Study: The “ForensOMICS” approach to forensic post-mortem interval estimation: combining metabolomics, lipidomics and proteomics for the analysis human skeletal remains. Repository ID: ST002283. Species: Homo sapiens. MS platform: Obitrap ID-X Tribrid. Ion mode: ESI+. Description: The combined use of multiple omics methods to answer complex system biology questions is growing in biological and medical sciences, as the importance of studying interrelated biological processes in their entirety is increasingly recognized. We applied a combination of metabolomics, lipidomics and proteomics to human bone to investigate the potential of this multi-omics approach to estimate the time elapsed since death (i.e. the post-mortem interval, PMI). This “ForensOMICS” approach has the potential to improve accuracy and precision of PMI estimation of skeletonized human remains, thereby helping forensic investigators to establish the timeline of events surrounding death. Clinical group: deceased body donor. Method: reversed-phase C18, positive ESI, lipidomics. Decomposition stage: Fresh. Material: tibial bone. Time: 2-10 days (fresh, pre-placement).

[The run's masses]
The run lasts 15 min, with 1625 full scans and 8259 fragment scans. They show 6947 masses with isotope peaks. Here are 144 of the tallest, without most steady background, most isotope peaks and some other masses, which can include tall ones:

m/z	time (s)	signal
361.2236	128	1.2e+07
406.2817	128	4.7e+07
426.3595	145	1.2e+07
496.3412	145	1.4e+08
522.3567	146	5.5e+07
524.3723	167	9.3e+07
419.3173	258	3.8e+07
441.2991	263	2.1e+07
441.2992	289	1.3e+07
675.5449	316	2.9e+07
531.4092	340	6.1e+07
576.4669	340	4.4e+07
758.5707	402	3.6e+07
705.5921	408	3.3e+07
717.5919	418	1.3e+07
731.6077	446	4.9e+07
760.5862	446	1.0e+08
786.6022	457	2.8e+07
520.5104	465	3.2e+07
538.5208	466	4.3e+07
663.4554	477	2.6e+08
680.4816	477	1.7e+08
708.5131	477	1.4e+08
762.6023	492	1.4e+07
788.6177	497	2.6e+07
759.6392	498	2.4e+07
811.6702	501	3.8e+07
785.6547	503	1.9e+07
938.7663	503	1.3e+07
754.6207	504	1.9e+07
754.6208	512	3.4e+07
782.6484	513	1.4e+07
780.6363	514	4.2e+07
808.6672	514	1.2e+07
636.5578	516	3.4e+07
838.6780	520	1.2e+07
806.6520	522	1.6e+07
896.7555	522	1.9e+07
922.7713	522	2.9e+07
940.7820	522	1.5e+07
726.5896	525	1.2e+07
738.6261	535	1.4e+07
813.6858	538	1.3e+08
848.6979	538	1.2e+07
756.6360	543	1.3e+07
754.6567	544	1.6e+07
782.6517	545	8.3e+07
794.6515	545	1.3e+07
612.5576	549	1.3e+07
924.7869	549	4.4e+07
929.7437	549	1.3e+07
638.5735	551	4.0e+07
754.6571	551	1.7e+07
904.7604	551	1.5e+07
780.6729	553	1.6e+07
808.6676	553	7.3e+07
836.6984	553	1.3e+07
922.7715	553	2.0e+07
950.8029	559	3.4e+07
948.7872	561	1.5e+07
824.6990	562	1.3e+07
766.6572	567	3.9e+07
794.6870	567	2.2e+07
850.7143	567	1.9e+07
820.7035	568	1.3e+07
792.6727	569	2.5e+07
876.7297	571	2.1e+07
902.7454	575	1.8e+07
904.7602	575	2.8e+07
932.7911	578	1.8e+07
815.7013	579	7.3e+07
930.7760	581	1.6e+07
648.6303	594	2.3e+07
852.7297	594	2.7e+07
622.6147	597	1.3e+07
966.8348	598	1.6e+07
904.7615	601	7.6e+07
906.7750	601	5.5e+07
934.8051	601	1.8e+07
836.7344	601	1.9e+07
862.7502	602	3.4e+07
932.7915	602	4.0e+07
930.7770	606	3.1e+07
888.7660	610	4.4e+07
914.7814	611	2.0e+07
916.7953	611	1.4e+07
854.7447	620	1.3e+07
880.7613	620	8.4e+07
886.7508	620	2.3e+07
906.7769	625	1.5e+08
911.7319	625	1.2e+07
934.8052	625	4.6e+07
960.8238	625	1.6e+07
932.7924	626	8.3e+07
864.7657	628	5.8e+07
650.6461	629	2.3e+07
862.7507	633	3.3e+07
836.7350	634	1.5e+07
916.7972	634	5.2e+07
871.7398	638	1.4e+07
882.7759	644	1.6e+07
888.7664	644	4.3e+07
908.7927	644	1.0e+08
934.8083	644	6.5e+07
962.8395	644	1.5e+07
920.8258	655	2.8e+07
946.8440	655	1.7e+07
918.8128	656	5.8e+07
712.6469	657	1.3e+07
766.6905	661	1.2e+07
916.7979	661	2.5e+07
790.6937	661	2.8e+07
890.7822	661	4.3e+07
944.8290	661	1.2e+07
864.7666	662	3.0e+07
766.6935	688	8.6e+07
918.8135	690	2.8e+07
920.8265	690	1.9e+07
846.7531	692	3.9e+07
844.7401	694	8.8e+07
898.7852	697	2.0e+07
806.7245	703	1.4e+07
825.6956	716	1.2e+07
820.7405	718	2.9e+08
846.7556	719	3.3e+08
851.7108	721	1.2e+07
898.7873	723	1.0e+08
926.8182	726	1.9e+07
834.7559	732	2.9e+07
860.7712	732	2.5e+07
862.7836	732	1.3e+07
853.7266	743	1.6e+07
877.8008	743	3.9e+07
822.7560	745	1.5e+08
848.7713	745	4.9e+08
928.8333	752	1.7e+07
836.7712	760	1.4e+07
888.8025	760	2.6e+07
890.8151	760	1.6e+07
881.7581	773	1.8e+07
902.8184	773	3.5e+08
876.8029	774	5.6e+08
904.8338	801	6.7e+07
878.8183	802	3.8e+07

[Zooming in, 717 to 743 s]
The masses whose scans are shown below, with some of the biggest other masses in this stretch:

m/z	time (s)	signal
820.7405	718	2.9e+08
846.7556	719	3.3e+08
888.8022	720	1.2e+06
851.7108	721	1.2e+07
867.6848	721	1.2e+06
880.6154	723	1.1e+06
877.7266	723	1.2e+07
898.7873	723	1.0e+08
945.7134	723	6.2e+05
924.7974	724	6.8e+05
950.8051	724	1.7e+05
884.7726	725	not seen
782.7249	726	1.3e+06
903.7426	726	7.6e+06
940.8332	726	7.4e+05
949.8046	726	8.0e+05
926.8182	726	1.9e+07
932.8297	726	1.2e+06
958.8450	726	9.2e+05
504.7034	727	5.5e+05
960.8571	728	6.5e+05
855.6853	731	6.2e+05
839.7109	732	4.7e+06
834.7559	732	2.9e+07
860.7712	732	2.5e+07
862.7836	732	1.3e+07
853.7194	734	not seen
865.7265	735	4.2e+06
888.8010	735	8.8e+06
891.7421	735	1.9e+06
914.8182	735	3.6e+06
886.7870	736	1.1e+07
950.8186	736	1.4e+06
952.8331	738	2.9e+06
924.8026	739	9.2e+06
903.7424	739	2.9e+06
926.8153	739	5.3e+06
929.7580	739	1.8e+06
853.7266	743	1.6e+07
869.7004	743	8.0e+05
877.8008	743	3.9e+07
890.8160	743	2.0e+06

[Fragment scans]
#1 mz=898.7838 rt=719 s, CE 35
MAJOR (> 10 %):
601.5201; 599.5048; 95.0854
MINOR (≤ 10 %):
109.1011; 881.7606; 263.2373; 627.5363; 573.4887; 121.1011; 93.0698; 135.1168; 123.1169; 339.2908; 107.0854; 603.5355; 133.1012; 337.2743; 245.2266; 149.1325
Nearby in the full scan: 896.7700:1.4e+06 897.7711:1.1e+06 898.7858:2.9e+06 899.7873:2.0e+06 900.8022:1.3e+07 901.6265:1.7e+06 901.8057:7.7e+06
Lipid: TG 54:5 (C57H100O6, [M+NH4]+).
Peak assignments: 95.0854 C7H11+; 109.1011 C8H13+; 121.1011 C9H13+; 263.2373 C18H31O+; 573.4887 C37H65O4+; 599.5048 C39H67O4+; 601.5201 C39H69O4+; 627.5363 C41H71O4+; 881.7606 C57H101O6+ (loss of NH3)

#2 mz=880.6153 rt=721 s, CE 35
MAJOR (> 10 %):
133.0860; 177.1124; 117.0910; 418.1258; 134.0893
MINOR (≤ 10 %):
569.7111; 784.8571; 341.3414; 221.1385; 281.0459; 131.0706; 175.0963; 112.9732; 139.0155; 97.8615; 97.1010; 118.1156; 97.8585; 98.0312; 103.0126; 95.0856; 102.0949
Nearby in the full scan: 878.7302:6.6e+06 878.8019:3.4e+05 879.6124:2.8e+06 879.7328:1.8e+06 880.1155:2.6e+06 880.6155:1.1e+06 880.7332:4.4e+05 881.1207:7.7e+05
Small ions: 131.0706 C6H11O3+, 117.0910 C6H13O2+, 97.1010 C7H13+, 95.0856 C7H11+. The spectrum may be mixed.

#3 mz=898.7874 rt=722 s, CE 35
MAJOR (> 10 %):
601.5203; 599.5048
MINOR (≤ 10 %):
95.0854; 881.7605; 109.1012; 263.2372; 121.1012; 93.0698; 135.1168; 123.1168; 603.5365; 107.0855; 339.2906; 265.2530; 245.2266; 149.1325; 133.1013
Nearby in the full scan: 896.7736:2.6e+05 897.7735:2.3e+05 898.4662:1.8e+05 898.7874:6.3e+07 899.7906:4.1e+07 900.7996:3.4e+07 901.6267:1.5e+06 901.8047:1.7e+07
triacylglycerol; TG 54:5; C57H100O6; [M+NH4]+.
Peak assignments: 95.0854 C7H11+; 109.1012 C8H13+; 263.2372 C18H31O+; 599.5048 C39H67O4+; 601.5203 C39H69O4+; 881.7605 C57H101O6+ (loss of NH3)

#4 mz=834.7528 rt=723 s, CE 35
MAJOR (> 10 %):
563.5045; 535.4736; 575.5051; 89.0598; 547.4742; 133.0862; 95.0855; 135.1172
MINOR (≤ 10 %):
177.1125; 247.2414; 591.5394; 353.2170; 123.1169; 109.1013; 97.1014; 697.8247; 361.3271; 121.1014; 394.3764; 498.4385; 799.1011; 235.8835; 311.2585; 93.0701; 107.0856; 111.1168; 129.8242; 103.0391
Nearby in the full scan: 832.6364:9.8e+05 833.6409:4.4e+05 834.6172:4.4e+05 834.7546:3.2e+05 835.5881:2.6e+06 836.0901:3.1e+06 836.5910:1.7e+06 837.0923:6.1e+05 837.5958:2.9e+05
Likely formula C52H96O6 ([M+NH4]+, ion C52H100NO6+). Likely class: Glycerolipids.
Peak assignments: 93.0701 C7H9+; 95.0855 C7H11+; 97.1014 C7H13+; 107.0856 C8H11+; 109.1013 C8H13+; 111.1168 C8H15+; 121.1014 C9H13+; 123.1169 C9H15+; 135.1172 C10H15+; 247.2414 C18H31+; 311.2585 C19H35O3+; 535.4736 C34H63O4+; 547.4742 C35H63O4+; 563.5045 C36H67O4+; 575.5051 C37H67O4+

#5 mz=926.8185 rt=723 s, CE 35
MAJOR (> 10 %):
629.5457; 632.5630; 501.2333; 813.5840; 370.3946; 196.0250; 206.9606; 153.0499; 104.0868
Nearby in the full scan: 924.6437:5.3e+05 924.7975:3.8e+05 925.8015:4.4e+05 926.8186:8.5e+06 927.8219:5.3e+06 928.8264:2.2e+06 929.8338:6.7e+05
Best ion formula, uncertain: C59H108NO6+.

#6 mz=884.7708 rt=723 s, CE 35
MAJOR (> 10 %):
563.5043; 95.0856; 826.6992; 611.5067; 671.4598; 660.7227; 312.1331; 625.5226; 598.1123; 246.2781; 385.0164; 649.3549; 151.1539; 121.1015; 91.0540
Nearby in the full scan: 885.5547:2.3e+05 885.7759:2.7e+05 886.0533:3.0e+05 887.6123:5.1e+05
Likely formula C56H98O6 ([M+NH4]+, ion C56H102NO6+).

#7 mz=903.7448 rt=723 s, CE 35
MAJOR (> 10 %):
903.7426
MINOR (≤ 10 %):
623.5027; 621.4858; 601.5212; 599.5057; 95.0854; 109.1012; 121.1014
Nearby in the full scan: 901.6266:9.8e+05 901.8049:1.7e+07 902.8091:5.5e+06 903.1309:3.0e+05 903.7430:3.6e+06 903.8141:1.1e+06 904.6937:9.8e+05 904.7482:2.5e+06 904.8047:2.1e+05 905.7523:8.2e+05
Likely formula C57H100O6 ([M+Na]+, ion C57H100NaO6+). Likely class: Glycerolipids.
Peak assignments: 95.0854 C7H11+; 109.1012 C8H13+; 121.1014 C9H13+; 599.5057 C39H67O4+; 601.5212 C39H69O4+; 903.7426 C57H100NaO6+ precursor

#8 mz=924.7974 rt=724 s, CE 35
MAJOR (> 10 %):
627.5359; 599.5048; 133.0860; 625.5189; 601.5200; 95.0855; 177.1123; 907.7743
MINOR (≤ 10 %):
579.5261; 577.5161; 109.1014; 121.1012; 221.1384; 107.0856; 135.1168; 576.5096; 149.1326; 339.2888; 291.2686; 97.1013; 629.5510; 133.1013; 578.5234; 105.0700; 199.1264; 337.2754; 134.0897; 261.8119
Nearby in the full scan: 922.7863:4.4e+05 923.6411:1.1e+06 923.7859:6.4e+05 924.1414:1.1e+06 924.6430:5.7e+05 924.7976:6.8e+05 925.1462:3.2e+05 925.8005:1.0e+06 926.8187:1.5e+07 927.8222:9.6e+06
Small ions: 135.1168 C10H15+, 121.1012 C9H13+, 109.1014 C8H13+, 107.0856 C8H11+, 95.0855 C7H11+. The spectrum may be mixed.

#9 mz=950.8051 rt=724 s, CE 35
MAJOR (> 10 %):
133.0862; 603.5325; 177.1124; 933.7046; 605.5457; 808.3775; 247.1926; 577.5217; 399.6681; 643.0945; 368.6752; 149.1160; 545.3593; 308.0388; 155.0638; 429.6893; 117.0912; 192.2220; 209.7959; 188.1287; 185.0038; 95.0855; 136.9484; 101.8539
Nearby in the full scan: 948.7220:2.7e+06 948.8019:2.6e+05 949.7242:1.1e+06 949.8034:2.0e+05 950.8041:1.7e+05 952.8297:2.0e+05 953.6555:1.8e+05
Small ions: 117.0912 C6H13O2+, 95.0855 C7H11+.

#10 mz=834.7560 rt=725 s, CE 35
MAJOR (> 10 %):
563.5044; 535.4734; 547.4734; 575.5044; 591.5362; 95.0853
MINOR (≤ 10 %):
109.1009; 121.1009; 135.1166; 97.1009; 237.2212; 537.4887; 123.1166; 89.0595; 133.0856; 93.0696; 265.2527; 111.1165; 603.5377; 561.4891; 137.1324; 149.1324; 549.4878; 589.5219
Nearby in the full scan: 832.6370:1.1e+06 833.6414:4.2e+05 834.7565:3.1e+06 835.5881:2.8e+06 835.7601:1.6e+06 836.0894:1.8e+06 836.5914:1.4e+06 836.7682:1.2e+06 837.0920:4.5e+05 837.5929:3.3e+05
Level 3: TG 49:2 | C52H96O6 | [M+NH4]+.
Peak assignments: 95.0853 C7H11+; 97.1009 C7H13+; 109.1009 C8H13+; 121.1009 C9H13+; 123.1166 C9H15+; 135.1166 C10H15+; 237.2212 C16H29O+; 535.4734 C34H63O4+; 537.4887 C34H65O4+; 547.4734 C35H63O4+; 563.5044 C36H67O4+; 575.5044 C37H67O4+; 591.5362 C38H71O4+

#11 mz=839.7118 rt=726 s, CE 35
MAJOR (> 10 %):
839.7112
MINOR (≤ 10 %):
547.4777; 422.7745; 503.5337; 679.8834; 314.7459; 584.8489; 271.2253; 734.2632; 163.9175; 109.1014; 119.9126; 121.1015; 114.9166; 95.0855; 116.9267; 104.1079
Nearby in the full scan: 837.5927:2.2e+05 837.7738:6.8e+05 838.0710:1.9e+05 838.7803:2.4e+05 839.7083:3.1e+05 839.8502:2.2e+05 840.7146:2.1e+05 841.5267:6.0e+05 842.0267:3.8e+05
Comes out with scan 10, and together they fit one molecule, C52H96O6, as [M+NH4]+ there and [M+Na]+ here. The ion is then C52H96NaO6+.

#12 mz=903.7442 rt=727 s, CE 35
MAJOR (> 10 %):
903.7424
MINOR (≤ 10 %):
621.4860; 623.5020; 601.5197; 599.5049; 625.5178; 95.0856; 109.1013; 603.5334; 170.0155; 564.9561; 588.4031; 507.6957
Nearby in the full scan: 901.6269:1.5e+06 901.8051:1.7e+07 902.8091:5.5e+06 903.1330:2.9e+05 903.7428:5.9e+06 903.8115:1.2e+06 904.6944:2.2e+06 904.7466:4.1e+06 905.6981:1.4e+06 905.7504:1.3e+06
Likely formula C57H100O6 ([M+Na]+, ion C57H100NaO6+). Likely class: Glycerolipids.
Peak assignments: 95.0856 C7H11+; 109.1013 C8H13+; 599.5049 C39H67O4+; 903.7424 C57H100NaO6+ precursor

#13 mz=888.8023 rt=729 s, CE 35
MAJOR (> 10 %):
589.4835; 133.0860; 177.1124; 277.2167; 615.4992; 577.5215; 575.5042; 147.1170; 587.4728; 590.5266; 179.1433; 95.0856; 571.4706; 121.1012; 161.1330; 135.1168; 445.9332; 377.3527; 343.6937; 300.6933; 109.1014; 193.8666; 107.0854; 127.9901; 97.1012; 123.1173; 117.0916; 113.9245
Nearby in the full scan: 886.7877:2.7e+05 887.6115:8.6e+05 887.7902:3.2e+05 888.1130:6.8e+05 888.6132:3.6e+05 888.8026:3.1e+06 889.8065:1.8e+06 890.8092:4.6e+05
Best ion formula, uncertain: C56H106NO6+.
Peak assignments: 95.0856 C7H11+; 97.1012 C7H13+; 107.0854 C8H11+; 109.1014 C8H13+; 117.0916 C6H13O2+; 121.1012 C9H13+; 123.1173 C9H15+; 135.1168 C10H15+; 147.1170 C11H15+; 161.1330 C12H17+; 179.1433 C12H19O+; 277.2167 C18H29O2+; 575.5042 C37H67O4+; 577.5215 C37H69O4+; 589.4835 C37H65O5+; 590.5266 C38H70O4+•

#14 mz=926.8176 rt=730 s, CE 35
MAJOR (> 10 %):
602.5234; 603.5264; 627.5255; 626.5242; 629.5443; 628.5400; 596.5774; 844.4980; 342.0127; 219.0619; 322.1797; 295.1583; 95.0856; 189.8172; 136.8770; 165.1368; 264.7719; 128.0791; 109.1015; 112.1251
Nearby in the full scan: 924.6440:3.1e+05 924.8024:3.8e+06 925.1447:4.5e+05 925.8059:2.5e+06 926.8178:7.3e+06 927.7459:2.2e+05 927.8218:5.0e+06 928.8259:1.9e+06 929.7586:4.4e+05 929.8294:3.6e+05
Composition C59H108NO6+; not identified further.

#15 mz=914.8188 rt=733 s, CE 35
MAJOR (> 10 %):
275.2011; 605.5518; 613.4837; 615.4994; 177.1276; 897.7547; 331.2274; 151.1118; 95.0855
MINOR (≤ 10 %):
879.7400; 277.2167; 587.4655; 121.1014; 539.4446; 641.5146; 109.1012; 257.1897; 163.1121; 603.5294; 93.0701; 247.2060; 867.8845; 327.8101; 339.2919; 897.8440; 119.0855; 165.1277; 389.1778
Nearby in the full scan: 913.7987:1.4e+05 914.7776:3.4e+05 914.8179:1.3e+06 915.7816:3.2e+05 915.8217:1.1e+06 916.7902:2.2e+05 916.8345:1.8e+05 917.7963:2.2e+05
Best ion formula, uncertain: C58H108NO6+.
Peak assignments: 93.0701 C7H9+; 95.0855 C7H11+; 109.1012 C8H13+; 119.0855 C9H11+; 121.1014 C9H13+; 151.1118 C10H15O+; 163.1121 C11H15O+; 165.1277 C11H17O+; 177.1276 C12H17O+; 247.2060 C17H27O+; 257.1897 C18H25O+; 275.2011 C18H27O2+; 277.2167 C18H29O2+; 331.2274 C21H31O3+; 587.4655 C37H63O5+; 605.5518 C39H73O4+; 615.4994 C39H67O5+

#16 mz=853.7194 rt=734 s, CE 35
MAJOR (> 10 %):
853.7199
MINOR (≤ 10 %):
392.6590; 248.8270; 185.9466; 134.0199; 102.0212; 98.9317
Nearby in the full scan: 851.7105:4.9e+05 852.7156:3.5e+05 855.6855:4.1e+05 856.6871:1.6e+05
Best ion formula, uncertain: C55H95O6+. The selected precursor is its M+2 isotope peak.

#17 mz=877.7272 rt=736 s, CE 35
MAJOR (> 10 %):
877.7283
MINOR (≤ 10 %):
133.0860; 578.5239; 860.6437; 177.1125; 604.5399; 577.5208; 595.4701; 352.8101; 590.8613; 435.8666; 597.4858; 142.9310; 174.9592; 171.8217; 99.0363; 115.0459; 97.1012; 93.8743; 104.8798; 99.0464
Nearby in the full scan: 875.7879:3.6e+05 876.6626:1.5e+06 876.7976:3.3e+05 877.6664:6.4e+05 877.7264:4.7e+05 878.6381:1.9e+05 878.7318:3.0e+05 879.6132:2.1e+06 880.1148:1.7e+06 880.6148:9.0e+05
Best ion formula, uncertain: C57H97O6+. A better scan would help confirm this. The spectrum may be mixed.

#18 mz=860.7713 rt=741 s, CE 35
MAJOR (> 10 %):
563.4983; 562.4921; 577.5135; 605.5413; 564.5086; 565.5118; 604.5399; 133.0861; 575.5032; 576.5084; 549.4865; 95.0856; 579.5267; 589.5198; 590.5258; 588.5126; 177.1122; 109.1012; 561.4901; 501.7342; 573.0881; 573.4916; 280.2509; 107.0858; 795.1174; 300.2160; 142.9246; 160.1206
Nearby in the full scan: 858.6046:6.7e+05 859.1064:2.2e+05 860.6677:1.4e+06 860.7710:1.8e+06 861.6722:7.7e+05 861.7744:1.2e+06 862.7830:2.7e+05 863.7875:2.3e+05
Composition C54H102NO6+; not identified further.

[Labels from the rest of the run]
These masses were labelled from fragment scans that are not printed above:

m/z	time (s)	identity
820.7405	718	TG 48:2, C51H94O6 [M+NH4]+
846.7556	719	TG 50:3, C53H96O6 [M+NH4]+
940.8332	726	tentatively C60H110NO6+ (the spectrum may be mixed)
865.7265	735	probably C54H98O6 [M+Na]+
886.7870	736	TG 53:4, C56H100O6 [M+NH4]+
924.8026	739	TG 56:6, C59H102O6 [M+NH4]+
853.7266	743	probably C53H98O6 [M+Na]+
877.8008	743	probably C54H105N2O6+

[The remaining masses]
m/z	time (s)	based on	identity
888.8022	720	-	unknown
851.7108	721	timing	probably [M+Na]+ of the molecule that gives 846.7556 (TG 50:3)
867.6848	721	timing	probably [M+K]+ of the molecule that gives 846.7556 (TG 50:3)
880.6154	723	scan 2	unknown
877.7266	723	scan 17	tentatively C57H97O6+ (the spectrum may be mixed)
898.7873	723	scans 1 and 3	TG 54:5, C57H100O6 [M+NH4]+
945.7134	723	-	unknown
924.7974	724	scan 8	unknown
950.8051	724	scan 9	unknown
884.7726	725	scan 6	probably C56H98O6 [M+NH4]+ (not in the survey scan, so doubtful)
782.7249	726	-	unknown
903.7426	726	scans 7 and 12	probably C57H100O6 [M+Na]+
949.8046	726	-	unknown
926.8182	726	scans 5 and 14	tentatively C59H108NO6+
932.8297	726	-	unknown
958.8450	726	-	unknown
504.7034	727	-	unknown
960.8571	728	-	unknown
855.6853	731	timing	probably [M+K]+ of the molecule that gives 834.7559 (TG 49:2)
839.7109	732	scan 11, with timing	probably [M+Na]+ of the molecule that gives 834.7559 (TG 49:2)
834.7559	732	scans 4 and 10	TG 49:2, C52H96O6 [M+NH4]+
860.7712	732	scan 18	probably C54H102NO6+
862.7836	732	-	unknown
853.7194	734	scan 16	perhaps an isotope peak of C55H95O6+ (not in the survey scan, so doubtful)
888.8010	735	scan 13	tentatively C56H106NO6+
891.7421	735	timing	probably [M+Na]+ of the molecule that gives 886.7870 (TG 53:4)
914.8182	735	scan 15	tentatively C58H108NO6+
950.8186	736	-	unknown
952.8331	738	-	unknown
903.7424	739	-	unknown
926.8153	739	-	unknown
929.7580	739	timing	probably [M+Na]+ of the molecule that gives 924.8026 (TG 56:6)
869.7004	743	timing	probably [M+K]+ of the molecule that gives 853.7266 (C53H98O6)
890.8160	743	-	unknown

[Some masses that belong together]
- At 719 s, 3 masses probably come from one molecule, TG 50:3 (C53H96O6): 846.7556 [M+NH4]+, 851.7108 [M+Na]+ and 867.6848 [M+K]+.
- At 732 s, 3 masses probably come from one molecule, TG 49:2 (C52H96O6): 834.7559 [M+NH4]+, 839.7109 [M+Na]+ and 855.6853 [M+K]+.
- At 736 s, 2 masses probably come from one molecule, TG 53:4 (C56H100O6): 886.7870 [M+NH4]+ and 891.7421 [M+Na]+.
- At 739 s, 2 masses probably come from one molecule, TG 56:6 (C59H102O6): 924.8026 [M+NH4]+ and 929.7580 [M+Na]+.
- At 743 s, 2 masses probably come from one molecule, C53H98O6: 853.7266 [M+Na]+ and 869.7004 [M+K]+.